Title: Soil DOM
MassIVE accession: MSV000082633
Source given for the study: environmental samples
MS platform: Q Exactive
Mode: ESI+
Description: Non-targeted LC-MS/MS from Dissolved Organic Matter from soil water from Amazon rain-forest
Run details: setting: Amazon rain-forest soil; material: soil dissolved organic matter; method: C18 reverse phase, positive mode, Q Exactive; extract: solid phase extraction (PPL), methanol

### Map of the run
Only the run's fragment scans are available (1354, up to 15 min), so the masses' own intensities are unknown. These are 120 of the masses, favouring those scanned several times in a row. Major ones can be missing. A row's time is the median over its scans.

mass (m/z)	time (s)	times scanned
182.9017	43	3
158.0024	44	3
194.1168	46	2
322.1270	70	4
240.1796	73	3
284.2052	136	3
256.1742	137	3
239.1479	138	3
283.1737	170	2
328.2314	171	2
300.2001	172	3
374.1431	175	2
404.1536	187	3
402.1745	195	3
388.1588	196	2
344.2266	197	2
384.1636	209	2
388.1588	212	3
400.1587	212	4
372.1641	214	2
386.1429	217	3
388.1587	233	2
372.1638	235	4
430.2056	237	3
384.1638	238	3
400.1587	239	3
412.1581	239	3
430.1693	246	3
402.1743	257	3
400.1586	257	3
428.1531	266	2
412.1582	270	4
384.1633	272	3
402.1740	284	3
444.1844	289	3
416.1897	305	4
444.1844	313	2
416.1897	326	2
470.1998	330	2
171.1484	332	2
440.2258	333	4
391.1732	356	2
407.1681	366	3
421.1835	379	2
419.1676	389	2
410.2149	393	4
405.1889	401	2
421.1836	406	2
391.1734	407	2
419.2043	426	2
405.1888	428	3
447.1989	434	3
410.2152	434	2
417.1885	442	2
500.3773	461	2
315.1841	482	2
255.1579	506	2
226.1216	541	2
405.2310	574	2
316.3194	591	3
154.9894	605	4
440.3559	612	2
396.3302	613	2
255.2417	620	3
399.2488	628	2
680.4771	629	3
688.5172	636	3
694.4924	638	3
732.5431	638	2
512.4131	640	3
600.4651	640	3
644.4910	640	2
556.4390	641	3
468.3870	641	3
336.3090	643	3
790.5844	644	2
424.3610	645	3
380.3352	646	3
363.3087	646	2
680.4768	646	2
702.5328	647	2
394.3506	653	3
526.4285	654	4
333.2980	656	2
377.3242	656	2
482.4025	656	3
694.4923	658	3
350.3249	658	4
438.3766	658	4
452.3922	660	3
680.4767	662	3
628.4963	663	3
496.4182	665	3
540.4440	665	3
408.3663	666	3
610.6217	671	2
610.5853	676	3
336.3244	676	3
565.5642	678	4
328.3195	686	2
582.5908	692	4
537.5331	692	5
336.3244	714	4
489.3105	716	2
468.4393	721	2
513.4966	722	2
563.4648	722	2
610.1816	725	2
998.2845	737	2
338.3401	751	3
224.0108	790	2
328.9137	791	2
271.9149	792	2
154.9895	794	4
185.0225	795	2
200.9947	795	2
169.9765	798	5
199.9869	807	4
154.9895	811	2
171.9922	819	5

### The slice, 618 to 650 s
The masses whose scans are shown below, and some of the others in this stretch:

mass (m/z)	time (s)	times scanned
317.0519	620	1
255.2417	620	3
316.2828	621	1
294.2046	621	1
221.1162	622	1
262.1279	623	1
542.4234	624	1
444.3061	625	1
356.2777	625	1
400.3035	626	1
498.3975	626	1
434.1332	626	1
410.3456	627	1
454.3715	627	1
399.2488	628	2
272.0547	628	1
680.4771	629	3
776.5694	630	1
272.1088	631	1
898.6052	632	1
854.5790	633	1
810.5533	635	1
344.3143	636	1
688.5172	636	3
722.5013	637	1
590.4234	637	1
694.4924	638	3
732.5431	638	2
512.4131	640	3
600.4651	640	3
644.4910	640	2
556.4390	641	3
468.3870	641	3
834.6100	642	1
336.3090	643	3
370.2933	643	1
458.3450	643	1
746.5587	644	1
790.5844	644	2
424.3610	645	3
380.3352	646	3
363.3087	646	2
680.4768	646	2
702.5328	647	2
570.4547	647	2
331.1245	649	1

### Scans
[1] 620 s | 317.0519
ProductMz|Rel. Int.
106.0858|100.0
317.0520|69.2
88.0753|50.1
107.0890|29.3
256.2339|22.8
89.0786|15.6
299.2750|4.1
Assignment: Small ions: 106.0858 C4H12NO2+, 88.0753 C4H10NO+.

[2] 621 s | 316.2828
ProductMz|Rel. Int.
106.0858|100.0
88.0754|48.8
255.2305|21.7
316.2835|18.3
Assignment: Likely N,N-bis(2-hydroxyethyl)tetradecanamide, CCCCCCCCCCCCCC(=O)N(CCO)CCO or a close isomer (C18H37NO3, [M+H]+). Likely class: Fatty Acyls.
Peak formulas, by exact mass: 88.0754 C4H10NO+ | 106.0858 C4H12NO2+ | 255.2305 C16H31O2+ (loss of C2H7NO) | 316.2835 precursor

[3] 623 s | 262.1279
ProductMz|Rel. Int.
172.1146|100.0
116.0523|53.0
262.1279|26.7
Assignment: Best ion formula, uncertain: C12H24NOS2+.
Peak formulas, by exact mass: 116.0523 C5H10NS+ (loss of C7H14OS) | 172.1146 C9H18NS+ (loss of C3H6OS) | 262.1279 precursor
Structure candidates for C12H23NOS2 [M+H]+, most likely first: CCCCN(CCCC)C(=S)SCC(C)=O (in silico): 0.14 | something else: 0.86

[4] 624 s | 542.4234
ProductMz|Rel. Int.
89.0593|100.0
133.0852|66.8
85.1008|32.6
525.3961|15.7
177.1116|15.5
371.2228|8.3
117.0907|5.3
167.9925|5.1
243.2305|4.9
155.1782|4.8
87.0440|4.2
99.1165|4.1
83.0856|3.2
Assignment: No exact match. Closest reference: Polidocanol, CCCCCCCCCCCCOCCOCCOCCOCCOCCOCCOCCOCCOCCO ([M+NH4]+ 600.4681), shifted by -58.0419 (-C3H6O). That gives C27H56O9 ([M+NH4]+). Treat the relationship as a lead only.
Peak formulas, by exact mass: 83.0856 C6H11+ | 85.1008 C6H13+ | 87.0440 C4H7O2+ | 89.0593 C4H9O2+ | 99.1165 C7H15+ | 117.0907 C6H13O2+ | 133.0852 C6H13O3+ | 155.1782 C11H23+ | 177.1116 C8H17O4+ | 243.2305 C15H31O2+ | 525.3961 C27H57O9+ (loss of NH3)

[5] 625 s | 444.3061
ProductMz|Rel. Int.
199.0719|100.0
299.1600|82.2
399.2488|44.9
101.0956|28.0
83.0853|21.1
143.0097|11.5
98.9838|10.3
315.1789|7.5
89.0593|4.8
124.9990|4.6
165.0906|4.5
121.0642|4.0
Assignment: Ion C20H47NO7P+, likely [M+NH4]+ of C20H43O7P; structure open.
Peak formulas, by exact mass: 83.0853 C6H11+ | 89.0593 C4H9O2+ | 98.9838 H4O4P+ | 101.0956 C6H13O+ | 124.9990 C2H6O4P+ | 143.0097 C2H8O5P+ | 165.0906 C10H13O2+ | 199.0719 C6H16O5P+ | 299.1600 C12H28O6P+ (loss of C8H19NO) | 399.2488 C18H40O7P+ (loss of C2H7N)
Structure candidates for C20H43O7P [M+NH4]+, most likely first: CCCCCCOCCOP(=O)(OCCOCCCC)OCCOCCCC (in silico): 0.10 | something else: 0.90

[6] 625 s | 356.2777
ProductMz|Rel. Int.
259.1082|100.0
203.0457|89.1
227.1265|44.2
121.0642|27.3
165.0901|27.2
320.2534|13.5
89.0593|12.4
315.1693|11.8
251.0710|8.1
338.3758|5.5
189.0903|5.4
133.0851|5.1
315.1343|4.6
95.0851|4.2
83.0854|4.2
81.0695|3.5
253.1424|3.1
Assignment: Composition C20H38NO4+; not identified further. Some main peaks are unassigned, so the spectrum may be mixed.

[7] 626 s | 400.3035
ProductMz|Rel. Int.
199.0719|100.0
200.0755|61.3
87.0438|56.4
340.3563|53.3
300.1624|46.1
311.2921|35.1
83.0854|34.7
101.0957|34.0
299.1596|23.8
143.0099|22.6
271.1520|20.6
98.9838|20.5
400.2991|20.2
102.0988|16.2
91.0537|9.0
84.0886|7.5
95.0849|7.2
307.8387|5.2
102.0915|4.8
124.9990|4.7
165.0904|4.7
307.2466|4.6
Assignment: Composition C22H42NO5+; not identified further. This scan alone may not settle the call. Some main peaks are unassigned, so the spectrum may be mixed.

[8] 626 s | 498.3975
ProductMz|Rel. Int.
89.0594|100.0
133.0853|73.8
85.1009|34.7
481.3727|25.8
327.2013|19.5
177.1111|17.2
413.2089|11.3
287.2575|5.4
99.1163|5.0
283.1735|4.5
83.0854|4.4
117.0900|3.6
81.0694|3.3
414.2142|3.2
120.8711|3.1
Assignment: [M+NH4]+ of C25H52O8; a weak lead is CCCCCCCCCCCOCCOCCOCCOCCOCCOCCOCCO or something close to it. Likely class: Organooxygen compounds.
Peak formulas, by exact mass: 83.0854 C6H11+ | 85.1009 C6H13+ | 89.0594 C4H9O2+ | 99.1163 C7H15+ | 133.0853 C6H13O3+ | 177.1111 C8H17O4+ | 283.1735 C12H27O7+ | 481.3727 C25H53O8+ (loss of NH3)

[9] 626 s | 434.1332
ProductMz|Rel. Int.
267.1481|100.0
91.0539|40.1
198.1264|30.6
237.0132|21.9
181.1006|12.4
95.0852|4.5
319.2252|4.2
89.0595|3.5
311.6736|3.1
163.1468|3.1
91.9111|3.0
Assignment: Small ions: 91.0539 C7H7+. Possible markers: 91.0539 (benzyl or tropylium). Ranked ion formulas (unconfirmed): C23H20N3O6+, score 0.21.

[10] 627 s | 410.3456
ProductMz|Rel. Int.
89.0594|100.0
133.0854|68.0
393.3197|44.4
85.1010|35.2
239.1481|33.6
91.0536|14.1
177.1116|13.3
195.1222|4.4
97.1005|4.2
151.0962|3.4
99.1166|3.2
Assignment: [M+NH4]+ of C21H44O6; a weak lead is 2-[2-[2-[2-(2-undecoxyethoxy)ethoxy]ethoxy]ethoxy]ethanol, CCCCCCCCCCCOCCOCCOCCOCCOCCO or something close to it. Likely class: Organooxygen compounds.
Peak formulas, by exact mass: 85.1010 C6H13+ | 91.0536 C7H7+ | 97.1005 C7H13+ | 195.1222 C8H19O5+ | 239.1481 C10H23O6+ (loss of C11H25N) | 393.3197 C21H45O6+ (loss of NH3)

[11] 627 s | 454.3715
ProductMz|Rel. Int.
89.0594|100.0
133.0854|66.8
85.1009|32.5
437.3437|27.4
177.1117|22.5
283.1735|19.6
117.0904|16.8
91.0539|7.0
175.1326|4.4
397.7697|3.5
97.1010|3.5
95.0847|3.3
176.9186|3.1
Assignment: [M+NH4]+ of C23H48O7; a weak lead is CCCCCCCCCCCOCCOCCOCCOCCOCCOCCO or something close to it. Likely class: Organooxygen compounds.
Peak formulas, by exact mass: 85.1009 C6H13+ | 89.0594 C4H9O2+ | 91.0539 C7H7+ | 117.0904 C6H13O2+ | 133.0854 C6H13O3+ | 175.1326 C9H19O3+ | 177.1117 C8H17O4+ | 283.1735 C12H27O7+ (loss of C11H25N)

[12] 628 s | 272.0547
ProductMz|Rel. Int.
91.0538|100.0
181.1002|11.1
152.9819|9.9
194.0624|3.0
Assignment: Best ion formula, uncertain: C15H14NS2+.
Peak formulas, by exact mass: 91.0538 C7H7+ (loss of C8H7NS2) | 152.9819 C7H5S2+ (loss of C8H9N) | 181.1002 C14H13+ (loss of CHNS2)

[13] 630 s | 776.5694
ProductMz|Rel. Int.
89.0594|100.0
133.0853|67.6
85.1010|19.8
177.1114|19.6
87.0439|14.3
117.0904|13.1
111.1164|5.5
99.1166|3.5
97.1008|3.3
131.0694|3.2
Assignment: Ion C38H82NO14+, likely [M+NH4]+ of C38H78O14; structure open. Likely class: Organooxygen compounds.
Peak formulas, by exact mass: 85.1010 C6H13+ | 87.0439 C4H7O2+ | 89.0594 C4H9O2+ | 111.1164 C8H15+ | 117.0904 C6H13O2+ | 133.0853 C6H13O3+ | 177.1114 C8H17O4+

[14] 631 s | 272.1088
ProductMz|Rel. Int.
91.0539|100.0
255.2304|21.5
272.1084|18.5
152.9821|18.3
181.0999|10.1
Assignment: Composition C16H18NOS+; not identified further.
Peak formulas, by exact mass: 91.0539 C7H7+ (loss of C9H11NOS) | 181.0999 C14H13+ (loss of C2H5NOS) | 272.1084 precursor

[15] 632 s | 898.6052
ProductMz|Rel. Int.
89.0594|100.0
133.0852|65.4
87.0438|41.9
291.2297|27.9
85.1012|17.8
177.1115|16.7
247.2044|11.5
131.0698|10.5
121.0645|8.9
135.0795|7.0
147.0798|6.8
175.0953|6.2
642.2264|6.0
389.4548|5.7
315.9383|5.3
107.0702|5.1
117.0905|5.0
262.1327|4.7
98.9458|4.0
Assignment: [M+NH4]+ of C45H84O16; a weak lead is CCCCCCCCCc1ccc(OCCOCCOCCOCCOCCOCCOCCOCCOCCOCCOCCOCCOCCOCCOCCO)cc1 or something close to it.
Peak formulas, by exact mass: 85.1012 C6H13+ | 87.0438 C4H7O2+ | 89.0594 C4H9O2+ | 107.0702 C4H11O3+ | 117.0905 C6H13O2+ | 121.0645 C8H9O+ | 131.0698 C6H11O3+ | 133.0852 C6H13O3+ | 135.0795 C9H11O+ | 147.0798 C10H11O+ | 175.0953 C8H15O4+ | 177.1115 C8H17O4+ | 247.2044 C17H27O+ | 291.2297 C19H31O2+
Structure candidates for C45H84O16 [M+NH4]+, most likely first: CCCCCCCCCc1ccc(OCCOCCOCCOCCOCCOCCOCCOCCOCCOCCOCCOCCOCCOCCOCCO)cc1: 0.39 | CCC(C)CCC(CC)c1ccc(OCCOCCOCCOCCOCCOCCOCCOCCOCCOCCOCCOCCOCCOCCOCCO)cc1: 0.04 | something else: 0.57

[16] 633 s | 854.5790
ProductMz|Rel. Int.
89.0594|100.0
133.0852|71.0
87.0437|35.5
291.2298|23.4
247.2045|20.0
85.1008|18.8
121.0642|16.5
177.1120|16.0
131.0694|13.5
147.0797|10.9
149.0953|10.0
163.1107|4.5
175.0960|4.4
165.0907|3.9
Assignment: [M+NH4]+ of C43H80O15; a weak lead is CCCCCCCCCc1ccc(OCCOCCOCCOCCOCCOCCOCCOCCOCCOCCOCCOCCOCCOCCO)cc1 or something close to it.
Peak formulas, by exact mass: 85.1008 C6H13+ | 87.0437 C4H7O2+ | 89.0594 C4H9O2+ | 121.0642 C8H9O+ | 131.0694 C6H11O3+ | 133.0852 C6H13O3+ | 147.0797 C10H11O+ | 149.0953 C10H13O+ | 163.1107 C11H15O+ | 175.0960 C8H15O4+ | 177.1120 C8H17O4+ | 247.2045 C17H27O+ | 291.2298 C19H31O2+
Structure candidates for C43H80O15 [M+NH4]+, most likely first: CCCCCCCCCc1ccc(OCCOCCOCCOCCOCCOCCOCCOCCOCCOCCOCCOCCOCCOCCO)cc1: 0.33 | CCC(C)CCC(CC)c1ccc(OCCOCCOCCOCCOCCOCCOCCOCCOCCOCCOCCOCCOCCOCCO)cc1: 0.06 | CCCCCCC(C)(C)c1ccc(OCCOCCOCCOCCOCCOCCOCCOCCOCCOCCOCCOCCOCCOCCO)cc1: 0.04 | something else: 0.57

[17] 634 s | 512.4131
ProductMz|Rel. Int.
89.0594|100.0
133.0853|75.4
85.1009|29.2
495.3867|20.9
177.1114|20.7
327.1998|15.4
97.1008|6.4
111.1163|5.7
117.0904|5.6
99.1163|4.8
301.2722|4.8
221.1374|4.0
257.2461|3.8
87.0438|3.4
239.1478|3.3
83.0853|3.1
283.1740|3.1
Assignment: Likely Dodecylheptaglycol, CCCCCCCCCCCCOCCOCCOCCOCCOCCOCCOCCO or a close isomer (C26H54O8, [M+NH4]+). Likely class: Organooxygen compounds.
Peak formulas, by exact mass: 85.1009 C6H13+ | 89.0594 C4H9O2+ | 97.1008 C7H13+ | 99.1163 C7H15+ | 111.1163 C8H15+ | 117.0904 C6H13O2+ | 133.0853 C6H13O3+ | 177.1114 C8H17O4+ | 221.1374 C10H21O5+ | 327.1998 C14H31O8+ (loss of C12H27N) | 495.3867 C26H55O8+ (loss of NH3)

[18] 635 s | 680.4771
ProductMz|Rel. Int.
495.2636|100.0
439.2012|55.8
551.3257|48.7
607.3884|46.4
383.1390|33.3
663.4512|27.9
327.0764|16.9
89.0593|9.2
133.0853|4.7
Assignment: Likely Tris(2,4-di-tert-butylphenyl)phosphate, CC(C)(C)c1ccc(OP(=O)(Oc2ccc(C(C)(C)C)cc2C(C)(C)C)Oc2ccc(C(C)(C)C)cc2C(C)(C)C)c(C(C)(C)C)c1 (C42H63O4P, [M+NH4]+). Likely class: Organic phosphoric acids and derivatives.
Peak formulas, by exact mass: 327.0764 C18H16O4P+ | 383.1390 C22H24O4P+ | 439.2012 C26H32O4P+ | 495.2636 C30H40O4P+ (loss of C12H27N) | 551.3257 C34H48O4P+ (loss of C8H19N) | 607.3884 C38H56O4P+ (loss of C4H11N) | 663.4512 C42H64O4P+ (loss of NH3)
Structure candidates for C42H63O4P [M+NH4]+, most likely first: Tris(2,4-di-tert-butylphenyl)phosphate, CC(C)(C)c1ccc(OP(=O)(Oc2ccc(C(C)(C)C)cc2C(C)(C)C)Oc2ccc(C(C)(C)C)cc2C(C)(C)C)c(C(C)(C)C)c1: 0.74 | something else: 0.26

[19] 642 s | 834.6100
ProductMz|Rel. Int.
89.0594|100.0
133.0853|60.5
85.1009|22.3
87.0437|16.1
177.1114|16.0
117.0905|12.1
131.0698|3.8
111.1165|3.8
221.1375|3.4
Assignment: [M+NH4]+ of C41H84O15; a weak lead is CCCCCCCCCCCCCOCCOCCOCCOCCOCCOCCOCCOCCOCCOCCOCCOCCOCCOCCO or something close to it. Likely class: Organooxygen compounds.
Peak formulas, by exact mass: 85.1009 C6H13+ | 87.0437 C4H7O2+ | 89.0594 C4H9O2+ | 117.0905 C6H13O2+ | 133.0853 C6H13O3+ | 177.1114 C8H17O4+
Structure candidates for C41H84O15 [M+NH4]+, most likely first: CCCCCCCCCCCCCOCCOCCOCCOCCOCCOCCOCCOCCOCCOCCOCCOCCOCCOCCO: 0.37 | CC(C)CCCCCCCCCCOCCOCCOCCOCCOCCOCCOCCOCCOCCOCCOCCOCCOCCOCCO: 0.05 | something else: 0.58

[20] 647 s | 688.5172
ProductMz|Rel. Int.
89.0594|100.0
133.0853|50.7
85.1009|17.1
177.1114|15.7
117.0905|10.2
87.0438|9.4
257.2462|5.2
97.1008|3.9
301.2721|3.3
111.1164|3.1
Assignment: Level 3: related to the [M+NH4]+ ion of Polidocanol, CCCCCCCCCCCCOCCOCCOCCOCCOCCOCCOCCOCCOCCO, with +C4H8O2 (+88.0524 Da). Ion C34H74NO12+, neutral C34H70O12. Treat the relationship as a lead only.
Peak formulas, by exact mass: 85.1009 C6H13+ | 87.0438 C4H7O2+ | 89.0594 C4H9O2+ | 97.1008 C7H13+ | 111.1164 C8H15+ | 117.0905 C6H13O2+ | 133.0853 C6H13O3+ | 177.1114 C8H17O4+ | 257.2462 C16H33O2+ | 301.2721 C18H37O3+

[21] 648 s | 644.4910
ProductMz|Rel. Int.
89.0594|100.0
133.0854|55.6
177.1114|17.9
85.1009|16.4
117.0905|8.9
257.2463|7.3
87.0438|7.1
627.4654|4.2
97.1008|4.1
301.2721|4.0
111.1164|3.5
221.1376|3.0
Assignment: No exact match. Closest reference: Polidocanol, CCCCCCCCCCCCOCCOCCOCCOCCOCCOCCOCCOCCOCCO ([M+NH4]+ 600.4681), shifted by +44.0262 (+C2H4O). Ion C32H70NO11+, neutral C32H66O11. The scaffold is a hypothesis.
Peak formulas, by exact mass: 85.1009 C6H13+ | 87.0438 C4H7O2+ | 89.0594 C4H9O2+ | 97.1008 C7H13+ | 111.1164 C8H15+ | 117.0905 C6H13O2+ | 133.0854 C6H13O3+ | 177.1114 C8H17O4+ | 221.1376 C10H21O5+ | 257.2463 C16H33O2+ | 301.2721 C18H37O3+ | 627.4654 C32H67O11+ (loss of NH3)

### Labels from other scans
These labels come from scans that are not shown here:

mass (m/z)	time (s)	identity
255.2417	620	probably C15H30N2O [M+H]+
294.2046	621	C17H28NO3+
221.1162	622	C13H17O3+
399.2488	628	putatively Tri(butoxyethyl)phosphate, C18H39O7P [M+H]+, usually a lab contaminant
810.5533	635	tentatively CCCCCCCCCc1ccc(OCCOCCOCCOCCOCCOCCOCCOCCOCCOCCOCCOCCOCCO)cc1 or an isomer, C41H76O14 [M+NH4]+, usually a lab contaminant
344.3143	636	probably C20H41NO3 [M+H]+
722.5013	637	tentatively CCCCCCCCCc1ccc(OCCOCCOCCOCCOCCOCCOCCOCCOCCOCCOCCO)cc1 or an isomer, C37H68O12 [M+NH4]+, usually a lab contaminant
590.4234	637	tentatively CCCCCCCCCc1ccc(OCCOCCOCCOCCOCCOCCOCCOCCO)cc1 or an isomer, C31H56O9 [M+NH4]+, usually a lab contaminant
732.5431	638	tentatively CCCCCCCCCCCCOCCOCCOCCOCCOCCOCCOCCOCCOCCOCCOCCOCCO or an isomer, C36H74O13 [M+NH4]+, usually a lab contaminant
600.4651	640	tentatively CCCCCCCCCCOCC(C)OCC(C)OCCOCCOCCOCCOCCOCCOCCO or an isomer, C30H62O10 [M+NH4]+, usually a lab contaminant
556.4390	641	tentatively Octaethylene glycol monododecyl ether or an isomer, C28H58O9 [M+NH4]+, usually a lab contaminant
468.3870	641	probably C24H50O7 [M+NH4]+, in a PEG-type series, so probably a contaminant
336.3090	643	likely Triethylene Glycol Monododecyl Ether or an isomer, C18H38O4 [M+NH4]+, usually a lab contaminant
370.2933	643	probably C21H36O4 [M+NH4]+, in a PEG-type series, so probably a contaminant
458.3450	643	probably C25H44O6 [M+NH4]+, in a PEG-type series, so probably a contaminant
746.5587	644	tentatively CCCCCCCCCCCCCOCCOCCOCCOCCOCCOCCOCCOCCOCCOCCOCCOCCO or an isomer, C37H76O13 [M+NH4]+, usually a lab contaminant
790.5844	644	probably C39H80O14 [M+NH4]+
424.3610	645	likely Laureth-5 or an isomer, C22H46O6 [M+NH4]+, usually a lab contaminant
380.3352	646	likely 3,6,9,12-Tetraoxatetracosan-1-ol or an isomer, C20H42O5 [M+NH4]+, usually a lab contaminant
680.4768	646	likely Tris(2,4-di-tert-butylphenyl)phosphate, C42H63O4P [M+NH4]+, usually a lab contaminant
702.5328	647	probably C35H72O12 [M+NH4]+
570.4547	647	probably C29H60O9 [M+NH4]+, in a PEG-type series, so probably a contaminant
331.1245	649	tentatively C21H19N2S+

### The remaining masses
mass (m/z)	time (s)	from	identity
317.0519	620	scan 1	not assigned
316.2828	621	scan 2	likely N,N-bis(2-hydroxyethyl)tetradecanamide or an isomer, C18H37NO3 [M+H]+, usually a lab contaminant
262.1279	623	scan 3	tentatively C12H24NOS2+
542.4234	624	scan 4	probably C27H56O9 [M+NH4]+
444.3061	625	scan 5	probably C20H43O7P [M+NH4]+
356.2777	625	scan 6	probably C20H38NO4+ (the spectrum may be mixed)
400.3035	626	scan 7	probably C22H42NO5+ (the spectrum may be mixed)
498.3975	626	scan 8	tentatively CCCCCCCCCCCOCCOCCOCCOCCOCCOCCOCCO or an isomer, C25H52O8 [M+NH4]+, usually a lab contaminant
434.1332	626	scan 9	not assigned
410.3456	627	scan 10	tentatively 2-[2-[2-[2-(2-undecoxyethoxy)ethoxy]ethoxy]ethoxy]ethanol or an isomer, C21H44O6 [M+NH4]+, usually a lab contaminant
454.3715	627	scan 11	tentatively CCCCCCCCCCCOCCOCCOCCOCCOCCOCCO or an isomer, C23H48O7 [M+NH4]+, usually a lab contaminant
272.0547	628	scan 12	tentatively C15H14NS2+
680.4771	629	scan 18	likely Tris(2,4-di-tert-butylphenyl)phosphate, C42H63O4P [M+NH4]+, usually a lab contaminant
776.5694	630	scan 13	probably C38H78O14 [M+NH4]+, in a PEG-type series, so probably a contaminant
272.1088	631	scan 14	C16H18NOS+
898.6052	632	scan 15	tentatively CCCCCCCCCc1ccc(OCCOCCOCCOCCOCCOCCOCCOCCOCCOCCOCCOCCOCCOCCOCCO)cc1 or an isomer, C45H84O16 [M+NH4]+, usually a lab contaminant
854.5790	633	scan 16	tentatively CCCCCCCCCc1ccc(OCCOCCOCCOCCOCCOCCOCCOCCOCCOCCOCCOCCOCCOCCO)cc1 or an isomer, C43H80O15 [M+NH4]+, usually a lab contaminant
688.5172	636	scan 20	probably C34H70O12 [M+NH4]+, in a PEG-type series, so probably a contaminant
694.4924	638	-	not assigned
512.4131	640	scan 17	likely Dodecylheptaglycol or an isomer, C26H54O8 [M+NH4]+, usually a lab contaminant
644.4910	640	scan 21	probably C32H66O11 [M+NH4]+, in a PEG-type series, so probably a contaminant
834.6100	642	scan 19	tentatively CCCCCCCCCCCCCOCCOCCOCCOCCOCCOCCOCCOCCOCCOCCOCCOCCOCCOCCO or an isomer, C41H84O15 [M+NH4]+, usually a lab contaminant
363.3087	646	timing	probably [M+H]+ of the molecule that gives 380.3352 (likely 3,6,9,12-Tetraoxatetracosan-1-ol or an isomer), usually a lab contaminant

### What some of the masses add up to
- At 646 s, 2 masses probably come from one molecule, likely 3,6,9,12-Tetraoxatetracosan-1-ol or an isomer (C20H42O5), usually a lab contaminant: 380.3352 [M+NH4]+ and 363.3087 [M+H]+.